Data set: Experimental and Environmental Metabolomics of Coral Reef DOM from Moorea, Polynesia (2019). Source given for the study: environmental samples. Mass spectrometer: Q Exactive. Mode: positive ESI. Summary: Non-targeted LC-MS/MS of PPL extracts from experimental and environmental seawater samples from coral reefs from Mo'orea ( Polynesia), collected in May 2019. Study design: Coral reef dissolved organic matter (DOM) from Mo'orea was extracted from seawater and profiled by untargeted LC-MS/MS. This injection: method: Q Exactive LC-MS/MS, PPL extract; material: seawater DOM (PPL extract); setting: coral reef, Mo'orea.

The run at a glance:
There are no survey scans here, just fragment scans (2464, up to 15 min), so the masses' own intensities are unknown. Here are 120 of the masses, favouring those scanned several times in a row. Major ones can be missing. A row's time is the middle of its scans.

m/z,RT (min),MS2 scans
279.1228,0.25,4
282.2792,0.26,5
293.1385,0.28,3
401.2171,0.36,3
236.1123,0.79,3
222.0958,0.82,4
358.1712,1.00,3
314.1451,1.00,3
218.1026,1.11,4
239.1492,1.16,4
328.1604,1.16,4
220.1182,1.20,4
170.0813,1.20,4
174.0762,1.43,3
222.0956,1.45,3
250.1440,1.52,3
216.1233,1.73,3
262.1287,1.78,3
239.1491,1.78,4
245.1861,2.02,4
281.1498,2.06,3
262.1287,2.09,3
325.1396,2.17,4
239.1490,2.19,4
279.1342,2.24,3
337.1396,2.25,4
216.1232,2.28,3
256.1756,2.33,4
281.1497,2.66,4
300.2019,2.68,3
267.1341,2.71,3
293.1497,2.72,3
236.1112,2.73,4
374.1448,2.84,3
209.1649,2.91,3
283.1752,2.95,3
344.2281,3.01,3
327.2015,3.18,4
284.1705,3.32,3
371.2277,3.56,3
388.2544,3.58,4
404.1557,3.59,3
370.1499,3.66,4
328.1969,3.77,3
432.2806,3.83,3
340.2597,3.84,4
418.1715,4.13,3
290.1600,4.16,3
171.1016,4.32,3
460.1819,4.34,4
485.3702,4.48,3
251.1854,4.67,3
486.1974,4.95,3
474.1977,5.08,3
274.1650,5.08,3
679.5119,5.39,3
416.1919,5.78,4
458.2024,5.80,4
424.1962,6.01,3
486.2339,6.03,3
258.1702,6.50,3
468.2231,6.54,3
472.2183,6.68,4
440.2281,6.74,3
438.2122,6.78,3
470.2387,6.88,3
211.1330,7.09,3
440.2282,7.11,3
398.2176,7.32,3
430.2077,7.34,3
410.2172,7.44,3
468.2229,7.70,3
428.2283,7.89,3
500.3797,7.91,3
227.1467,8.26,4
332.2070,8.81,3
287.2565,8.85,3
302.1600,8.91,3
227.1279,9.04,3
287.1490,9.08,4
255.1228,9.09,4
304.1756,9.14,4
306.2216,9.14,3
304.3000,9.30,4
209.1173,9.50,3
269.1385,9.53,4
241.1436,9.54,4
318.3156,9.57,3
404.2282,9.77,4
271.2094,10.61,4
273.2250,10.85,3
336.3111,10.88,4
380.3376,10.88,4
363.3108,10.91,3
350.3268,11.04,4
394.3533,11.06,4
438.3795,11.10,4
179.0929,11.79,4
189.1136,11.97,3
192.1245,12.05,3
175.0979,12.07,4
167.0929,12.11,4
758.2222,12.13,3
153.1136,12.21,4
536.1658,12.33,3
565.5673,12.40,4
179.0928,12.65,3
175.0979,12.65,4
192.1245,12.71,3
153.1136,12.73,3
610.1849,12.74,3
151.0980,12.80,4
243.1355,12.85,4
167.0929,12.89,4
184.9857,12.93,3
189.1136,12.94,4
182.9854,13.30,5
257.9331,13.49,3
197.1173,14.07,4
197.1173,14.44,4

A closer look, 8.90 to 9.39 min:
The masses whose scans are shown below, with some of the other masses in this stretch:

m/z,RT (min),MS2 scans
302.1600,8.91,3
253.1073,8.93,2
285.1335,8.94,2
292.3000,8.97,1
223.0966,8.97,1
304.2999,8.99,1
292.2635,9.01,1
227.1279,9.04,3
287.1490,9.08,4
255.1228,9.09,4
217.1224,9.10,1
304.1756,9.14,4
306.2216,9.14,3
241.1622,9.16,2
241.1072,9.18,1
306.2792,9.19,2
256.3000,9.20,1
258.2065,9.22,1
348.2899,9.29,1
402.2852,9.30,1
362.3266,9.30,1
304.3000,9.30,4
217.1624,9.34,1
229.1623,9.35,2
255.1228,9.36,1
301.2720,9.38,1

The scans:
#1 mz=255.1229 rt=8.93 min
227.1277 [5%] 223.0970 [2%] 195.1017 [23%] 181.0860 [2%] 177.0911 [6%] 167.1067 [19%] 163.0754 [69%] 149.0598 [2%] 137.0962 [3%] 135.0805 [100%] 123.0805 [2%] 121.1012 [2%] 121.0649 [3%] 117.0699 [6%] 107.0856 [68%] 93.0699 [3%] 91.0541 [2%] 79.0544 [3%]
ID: Ion formula C13H19O5+; adduct and structure open. Estimated probability 1.00.
Assigned peaks: 107.0856 C8H11+; 117.0699 C9H9+; 135.0805 C9H11O+; 163.0754 C10H11O2+ (loss of C3H8O3); 167.1067 C10H15O2+ (loss of C3H4O3); 177.0911 C11H13O2+ (loss of C2H6O3); 195.1017 C11H15O3+ (loss of C2H4O2); 227.1277 C12H19O4+ (loss of CO)

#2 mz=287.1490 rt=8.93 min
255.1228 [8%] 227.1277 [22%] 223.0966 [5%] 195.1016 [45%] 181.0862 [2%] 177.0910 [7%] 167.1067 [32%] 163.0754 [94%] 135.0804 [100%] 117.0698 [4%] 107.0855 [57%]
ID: C14H23O6+; most likely C14H22O6 as [M+H]+. No structure assigned. Estimated probability 0.98.
Assigned peaks: 107.0855 C8H11+; 135.0804 C9H11O+; 167.1067 C10H15O2+; 177.0910 C11H13O2+; 195.1016 C11H15O3+ (loss of C3H8O3); 223.0966 C12H15O4+; 227.1277 C12H19O4+ (loss of C2H4O2); 255.1228 C13H19O5+ (loss of CH4O)

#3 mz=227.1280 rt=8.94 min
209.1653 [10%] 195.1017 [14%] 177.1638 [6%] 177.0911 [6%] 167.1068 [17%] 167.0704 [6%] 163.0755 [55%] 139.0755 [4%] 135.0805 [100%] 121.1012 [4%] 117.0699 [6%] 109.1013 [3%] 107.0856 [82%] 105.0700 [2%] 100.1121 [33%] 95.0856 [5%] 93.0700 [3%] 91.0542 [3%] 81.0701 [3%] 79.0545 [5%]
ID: C12H19O4+; most likely C12H18O4 as [M+H]+. No structure assigned. Estimated probability 0.90.
Assigned peaks: 79.0545 C6H7+; 95.0856 C7H11+; 107.0856 C8H11+; 117.0699 C9H9+; 135.0805 C9H11O+ (loss of C3H8O3); 163.0755 C10H11O2+; 167.0704 C9H11O3+ (loss of C3H8O); 167.1068 C10H15O2+ (loss of C2H4O2); 177.0911 C11H13O2+; 195.1017 C11H15O3+ (loss of CH4O)

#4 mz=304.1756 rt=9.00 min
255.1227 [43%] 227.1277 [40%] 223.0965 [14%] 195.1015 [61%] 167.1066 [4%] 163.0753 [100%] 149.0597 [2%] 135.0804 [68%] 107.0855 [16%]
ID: Elutes with scan 2, and together they fit one molecule, C14H22O6, as [M+H]+ there and [M+NH4]+ here. So this ion is probably C14H26NO6+.
Assigned peaks: 107.0855 C8H11+; 135.0804 C9H11O+; 163.0753 C10H11O2+; 167.1066 C10H15O2+; 195.1015 C11H15O3+; 223.0965 C12H15O4+; 227.1277 C12H19O4+ (loss of C2H7NO2); 255.1227 C13H19O5+

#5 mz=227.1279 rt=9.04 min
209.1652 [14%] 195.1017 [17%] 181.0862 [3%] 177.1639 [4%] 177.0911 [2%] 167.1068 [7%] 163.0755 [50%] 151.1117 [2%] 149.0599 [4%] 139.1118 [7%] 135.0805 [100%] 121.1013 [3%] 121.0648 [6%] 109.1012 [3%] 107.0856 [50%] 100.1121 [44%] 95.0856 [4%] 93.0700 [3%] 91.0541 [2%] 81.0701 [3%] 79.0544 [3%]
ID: C12H19O4+; most likely C12H18O4 as [M+H]+. No structure assigned. Estimated probability 0.90.
Assigned peaks: 95.0856 C7H11+; 107.0856 C8H11+; 121.0648 C8H9O+; 135.0805 C9H11O+ (loss of C3H8O3); 139.1118 C9H15O+ (loss of C3H4O3); 149.0599 C9H9O2+; 163.0755 C10H11O2+; 167.1068 C10H15O2+ (loss of C2H4O2); 195.1017 C11H15O3+ (loss of CH4O)

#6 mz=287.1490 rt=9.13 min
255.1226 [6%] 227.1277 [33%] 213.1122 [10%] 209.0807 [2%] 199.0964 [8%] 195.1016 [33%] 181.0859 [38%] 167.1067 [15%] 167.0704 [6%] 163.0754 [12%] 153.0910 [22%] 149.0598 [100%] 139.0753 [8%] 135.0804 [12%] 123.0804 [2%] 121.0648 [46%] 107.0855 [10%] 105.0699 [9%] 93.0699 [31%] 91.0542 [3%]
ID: C14H23O6+; most likely C14H22O6 as [M+H]+. No structure assigned. Estimated probability 0.96.
Assigned peaks: 93.0699 C7H9+; 105.0699 C8H9+; 107.0855 C8H11+; 121.0648 C8H9O+; 135.0804 C9H11O+; 139.0753 C8H11O2+; 149.0598 C9H9O2+; 153.0910 C9H13O2+; 167.0704 C9H11O3+; 167.1067 C10H15O2+; 181.0859 C10H13O3+; 195.1016 C11H15O3+ (loss of C3H8O3); 199.0964 C10H15O4+ (loss of C4H8O2); 213.1122 C11H17O4+ (loss of C3H6O2); 227.1277 C12H19O4+ (loss of C2H4O2); 255.1226 C13H19O5+ (loss of CH4O)

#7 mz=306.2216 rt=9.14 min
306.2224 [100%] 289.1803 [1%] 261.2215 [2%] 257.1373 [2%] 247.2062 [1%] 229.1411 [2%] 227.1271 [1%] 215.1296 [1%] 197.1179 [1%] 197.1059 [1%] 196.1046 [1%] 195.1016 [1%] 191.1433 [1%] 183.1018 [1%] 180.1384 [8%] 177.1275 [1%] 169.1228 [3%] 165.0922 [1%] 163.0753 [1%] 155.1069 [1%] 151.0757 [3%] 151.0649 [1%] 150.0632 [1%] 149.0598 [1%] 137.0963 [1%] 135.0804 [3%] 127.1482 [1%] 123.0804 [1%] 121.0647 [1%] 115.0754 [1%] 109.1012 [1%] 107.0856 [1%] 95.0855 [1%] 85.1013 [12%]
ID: Fragments with one fitting formula: 127.1482 C9H19+, 115.0754 C6H11O2+, 109.1012 C8H13+, 107.0856 C8H11+, 95.0855 C7H11+, 85.1013 C6H13+.

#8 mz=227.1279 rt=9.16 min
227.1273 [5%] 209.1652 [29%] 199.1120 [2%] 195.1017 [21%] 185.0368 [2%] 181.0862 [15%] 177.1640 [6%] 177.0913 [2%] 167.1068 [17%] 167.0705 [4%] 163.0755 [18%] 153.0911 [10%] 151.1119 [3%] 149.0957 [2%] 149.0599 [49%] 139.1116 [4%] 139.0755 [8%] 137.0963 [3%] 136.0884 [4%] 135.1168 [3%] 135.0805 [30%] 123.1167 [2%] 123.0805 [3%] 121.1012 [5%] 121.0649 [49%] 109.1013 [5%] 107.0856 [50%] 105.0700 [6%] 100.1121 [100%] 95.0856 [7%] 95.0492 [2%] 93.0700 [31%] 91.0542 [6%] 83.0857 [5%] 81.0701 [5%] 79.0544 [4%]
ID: C12H19O4+; most likely C12H18O4 as [M+H]+. No structure assigned. This scan alone may not settle the call. Estimated probability 0.84.
Assigned peaks: 81.0701 C6H9+; 83.0857 C6H11+; 91.0542 C7H7+; 93.0700 C7H9+; 95.0856 C7H11+; 105.0700 C8H9+; 107.0856 C8H11+; 109.1013 C8H13+; 121.0649 C8H9O+; 121.1012 C9H13+; 135.0805 C9H11O+ (loss of C3H8O3); 139.0755 C8H11O2+ (loss of C4H8O2); 149.0599 C9H9O2+; 153.0911 C9H13O2+ (loss of C3H6O2); 163.0755 C10H11O2+; 167.0705 C9H11O3+ (loss of C3H8O); 167.1068 C10H15O2+ (loss of C2H4O2); 181.0862 C10H13O3+ (loss of C2H6O); 195.1017 C11H15O3+ (loss of CH4O); 227.1273 C12H19O4+ precursor

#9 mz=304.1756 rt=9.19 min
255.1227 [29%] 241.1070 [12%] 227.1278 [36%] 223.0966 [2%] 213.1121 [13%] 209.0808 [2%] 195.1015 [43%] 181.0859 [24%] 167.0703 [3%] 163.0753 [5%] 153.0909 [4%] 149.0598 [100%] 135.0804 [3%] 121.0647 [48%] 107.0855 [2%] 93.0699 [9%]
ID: This mass peaks at the same time as that of scan 2, and together they fit one molecule, C14H22O6, as [M+H]+ there and [M+NH4]+ here. The ion is then C14H26NO6+.
Assigned peaks: 93.0699 C7H9+; 121.0647 C8H9O+; 149.0598 C9H9O2+; 153.0909 C9H13O2+; 163.0753 C10H11O2+; 195.1015 C11H15O3+; 213.1121 C11H17O4+ (loss of C3H9NO2); 227.1278 C12H19O4+ (loss of C2H7NO2); 241.1070 C12H17O5+; 255.1227 C13H19O5+

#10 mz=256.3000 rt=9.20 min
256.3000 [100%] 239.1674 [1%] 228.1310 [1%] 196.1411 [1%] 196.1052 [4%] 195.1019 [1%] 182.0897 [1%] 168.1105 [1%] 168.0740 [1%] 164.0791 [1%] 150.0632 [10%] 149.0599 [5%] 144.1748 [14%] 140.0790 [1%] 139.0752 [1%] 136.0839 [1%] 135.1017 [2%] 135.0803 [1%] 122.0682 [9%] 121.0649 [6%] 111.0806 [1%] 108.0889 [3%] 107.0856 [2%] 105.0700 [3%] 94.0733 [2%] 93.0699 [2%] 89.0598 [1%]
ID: Tentative composition C17H38N+.

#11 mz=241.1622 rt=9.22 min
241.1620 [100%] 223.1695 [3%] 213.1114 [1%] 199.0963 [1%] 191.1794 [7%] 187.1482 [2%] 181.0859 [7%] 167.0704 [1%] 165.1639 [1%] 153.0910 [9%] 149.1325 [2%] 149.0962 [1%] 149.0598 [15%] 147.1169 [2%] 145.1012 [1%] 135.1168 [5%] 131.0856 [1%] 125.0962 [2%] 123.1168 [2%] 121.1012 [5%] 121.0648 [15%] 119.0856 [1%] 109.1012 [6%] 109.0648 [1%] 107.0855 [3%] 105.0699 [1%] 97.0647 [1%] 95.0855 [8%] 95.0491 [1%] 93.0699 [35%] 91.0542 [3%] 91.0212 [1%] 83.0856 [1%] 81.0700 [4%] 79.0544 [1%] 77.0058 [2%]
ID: C14H25OS+; most likely C14H24OS as [M+H]+. No structure assigned. This scan alone may not settle the call. Estimated probability 0.82.
Assigned peaks: 77.0058 C2H5OS+; 81.0700 C6H9+; 91.0542 C7H7+; 93.0699 C7H9+; 95.0855 C7H11+; 107.0855 C8H11+; 109.1012 C8H13+; 121.0648 C8H9O+; 121.1012 C9H13+; 123.1168 C9H15+; 125.0962 C8H13O+; 135.1168 C10H15+; 147.1169 C11H15+; 149.1325 C11H17+ (loss of C3H8OS); 187.1482 C14H19+; 191.1794 C14H23+ (loss of H2OS); 241.1620 C14H25OS+ precursor

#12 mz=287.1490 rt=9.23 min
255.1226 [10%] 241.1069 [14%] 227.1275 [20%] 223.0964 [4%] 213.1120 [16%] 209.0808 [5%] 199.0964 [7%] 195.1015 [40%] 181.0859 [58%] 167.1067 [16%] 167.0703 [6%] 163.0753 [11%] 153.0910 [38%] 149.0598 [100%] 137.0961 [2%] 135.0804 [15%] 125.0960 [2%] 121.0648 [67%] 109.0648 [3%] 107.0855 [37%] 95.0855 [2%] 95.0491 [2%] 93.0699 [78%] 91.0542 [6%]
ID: C14H23O6+; most likely C14H22O6 as [M+H]+. No structure assigned. Estimated probability 0.96.
Assigned peaks: 91.0542 C7H7+; 93.0699 C7H9+; 107.0855 C8H11+; 121.0648 C8H9O+; 135.0804 C9H11O+; 149.0598 C9H9O2+; 153.0910 C9H13O2+; 167.0703 C9H11O3+; 167.1067 C10H15O2+; 181.0859 C10H13O3+; 195.1015 C11H15O3+ (loss of C3H8O3); 199.0964 C10H15O4+ (loss of C4H8O2); 209.0808 C11H13O4+; 213.1120 C11H17O4+ (loss of C3H6O2); 223.0964 C12H15O4+; 227.1275 C12H19O4+ (loss of C2H4O2); 241.1069 C12H17O5+ (loss of C2H6O); 255.1226 C13H19O5+ (loss of CH4O)

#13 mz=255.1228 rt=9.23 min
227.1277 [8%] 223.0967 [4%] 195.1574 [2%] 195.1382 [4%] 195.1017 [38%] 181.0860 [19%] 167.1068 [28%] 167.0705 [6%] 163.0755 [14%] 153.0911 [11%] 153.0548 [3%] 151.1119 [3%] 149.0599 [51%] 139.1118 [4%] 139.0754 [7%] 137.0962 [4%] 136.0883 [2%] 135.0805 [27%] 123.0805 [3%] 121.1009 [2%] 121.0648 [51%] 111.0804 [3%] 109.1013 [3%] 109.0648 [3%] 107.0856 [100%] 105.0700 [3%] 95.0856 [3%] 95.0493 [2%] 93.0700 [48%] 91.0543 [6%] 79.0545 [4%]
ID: Ion formula C13H19O5+; adduct and structure open. Estimated probability 1.00.
Assigned peaks: 79.0545 C6H7+; 91.0543 C7H7+; 93.0700 C7H9+; 107.0856 C8H11+; 121.0648 C8H9O+; 135.0805 C9H11O+; 137.0962 C9H13O+; 139.0754 C8H11O2+; 149.0599 C9H9O2+; 153.0911 C9H13O2+; 163.0755 C10H11O2+ (loss of C3H8O3); 167.0705 C9H11O3+ (loss of C4H8O2); 167.1068 C10H15O2+ (loss of C3H4O3); 181.0860 C10H13O3+ (loss of C3H6O2); 195.1017 C11H15O3+ (loss of C2H4O2); 223.0967 C12H15O4+ (loss of CH4O); 227.1277 C12H19O4+ (loss of CO)

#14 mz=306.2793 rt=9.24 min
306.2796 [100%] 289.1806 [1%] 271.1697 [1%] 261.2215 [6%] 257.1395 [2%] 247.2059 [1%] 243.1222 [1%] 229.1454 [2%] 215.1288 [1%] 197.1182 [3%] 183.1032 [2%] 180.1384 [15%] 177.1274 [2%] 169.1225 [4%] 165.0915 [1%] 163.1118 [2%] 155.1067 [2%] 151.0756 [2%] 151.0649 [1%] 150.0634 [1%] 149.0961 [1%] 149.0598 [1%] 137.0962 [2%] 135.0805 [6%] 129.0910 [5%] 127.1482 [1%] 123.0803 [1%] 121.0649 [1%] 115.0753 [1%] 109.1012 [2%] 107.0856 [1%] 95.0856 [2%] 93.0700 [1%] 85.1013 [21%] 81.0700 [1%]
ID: C20H36NO+; most likely C20H35NO as [M+H]+. No structure assigned. Estimated probability 0.76. Class: Benzene and substituted derivatives.
Assigned peaks: 81.0700 C6H9+; 85.1013 C6H13+; 93.0700 C7H9+; 95.0856 C7H11+; 109.1012 C8H13+; 123.0803 C8H11O+; 127.1482 C9H19+; 135.0805 C9H11O+; 137.0962 C9H13O+; 163.1118 C11H15O+; 177.1274 C12H17O+; 180.1384 C11H18NO+; 247.2059 C17H27O+ (loss of C3H9N); 261.2215 C18H29O+ (loss of C2H7N); 306.2796 C20H36NO+ precursor

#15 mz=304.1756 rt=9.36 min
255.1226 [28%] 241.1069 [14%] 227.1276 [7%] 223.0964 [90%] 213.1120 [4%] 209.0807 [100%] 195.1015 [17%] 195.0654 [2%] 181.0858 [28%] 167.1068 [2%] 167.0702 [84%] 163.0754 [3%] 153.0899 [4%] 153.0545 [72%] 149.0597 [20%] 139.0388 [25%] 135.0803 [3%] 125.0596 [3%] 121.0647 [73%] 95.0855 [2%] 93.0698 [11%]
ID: This mass peaks at the same time as that of scan 2, and together they fit one molecule, C14H22O6, as [M+H]+ there and [M+NH4]+ here. The ion is then C14H26NO6+.
Assigned peaks: 93.0698 C7H9+; 121.0647 C8H9O+; 139.0388 C7H7O3+; 149.0597 C9H9O2+; 153.0545 C8H9O3+; 167.0702 C9H11O3+; 195.1015 C11H15O3+; 209.0807 C11H13O4+; 223.0964 C12H15O4+; 227.1276 C12H19O4+ (loss of C2H7NO2); 241.1069 C12H17O5+; 255.1226 C13H19O5+

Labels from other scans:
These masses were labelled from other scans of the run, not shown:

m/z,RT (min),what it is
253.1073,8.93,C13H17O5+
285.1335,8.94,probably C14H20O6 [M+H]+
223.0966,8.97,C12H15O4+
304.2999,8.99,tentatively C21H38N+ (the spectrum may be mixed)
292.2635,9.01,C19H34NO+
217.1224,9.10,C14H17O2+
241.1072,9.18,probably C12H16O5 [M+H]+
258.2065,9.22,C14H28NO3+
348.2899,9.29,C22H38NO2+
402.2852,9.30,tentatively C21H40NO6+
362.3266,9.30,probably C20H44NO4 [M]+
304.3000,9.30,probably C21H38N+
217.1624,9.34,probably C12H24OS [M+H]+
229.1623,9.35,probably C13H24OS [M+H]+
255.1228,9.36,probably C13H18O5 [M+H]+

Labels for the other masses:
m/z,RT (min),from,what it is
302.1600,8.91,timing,probably [M+NH4]+ of the molecule that gives 285.1335 (C14H20O6)
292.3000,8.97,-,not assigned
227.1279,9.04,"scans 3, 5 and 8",probably C12H18O4 [M+H]+
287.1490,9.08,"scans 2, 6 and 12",probably C14H22O6 [M+H]+
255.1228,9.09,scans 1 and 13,C13H19O5+
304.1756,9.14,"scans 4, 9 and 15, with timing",probably [M+NH4]+ of the molecule that gives 287.1490 (C14H22O6)
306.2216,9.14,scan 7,not assigned
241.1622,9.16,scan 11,probably C14H24OS [M+H]+
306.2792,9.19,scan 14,probably C20H35NO [M+H]+
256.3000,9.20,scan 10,tentatively C17H38N+
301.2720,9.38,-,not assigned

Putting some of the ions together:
- At 8.94 min, 2 masses probably come from one molecule, C14H20O6: 285.1335 [M+H]+ and 302.1600 [M+NH4]+.
- At 9.08 min, 2 masses probably come from one molecule, C14H22O6: 287.1490 [M+H]+ and 304.1756 [M+NH4]+.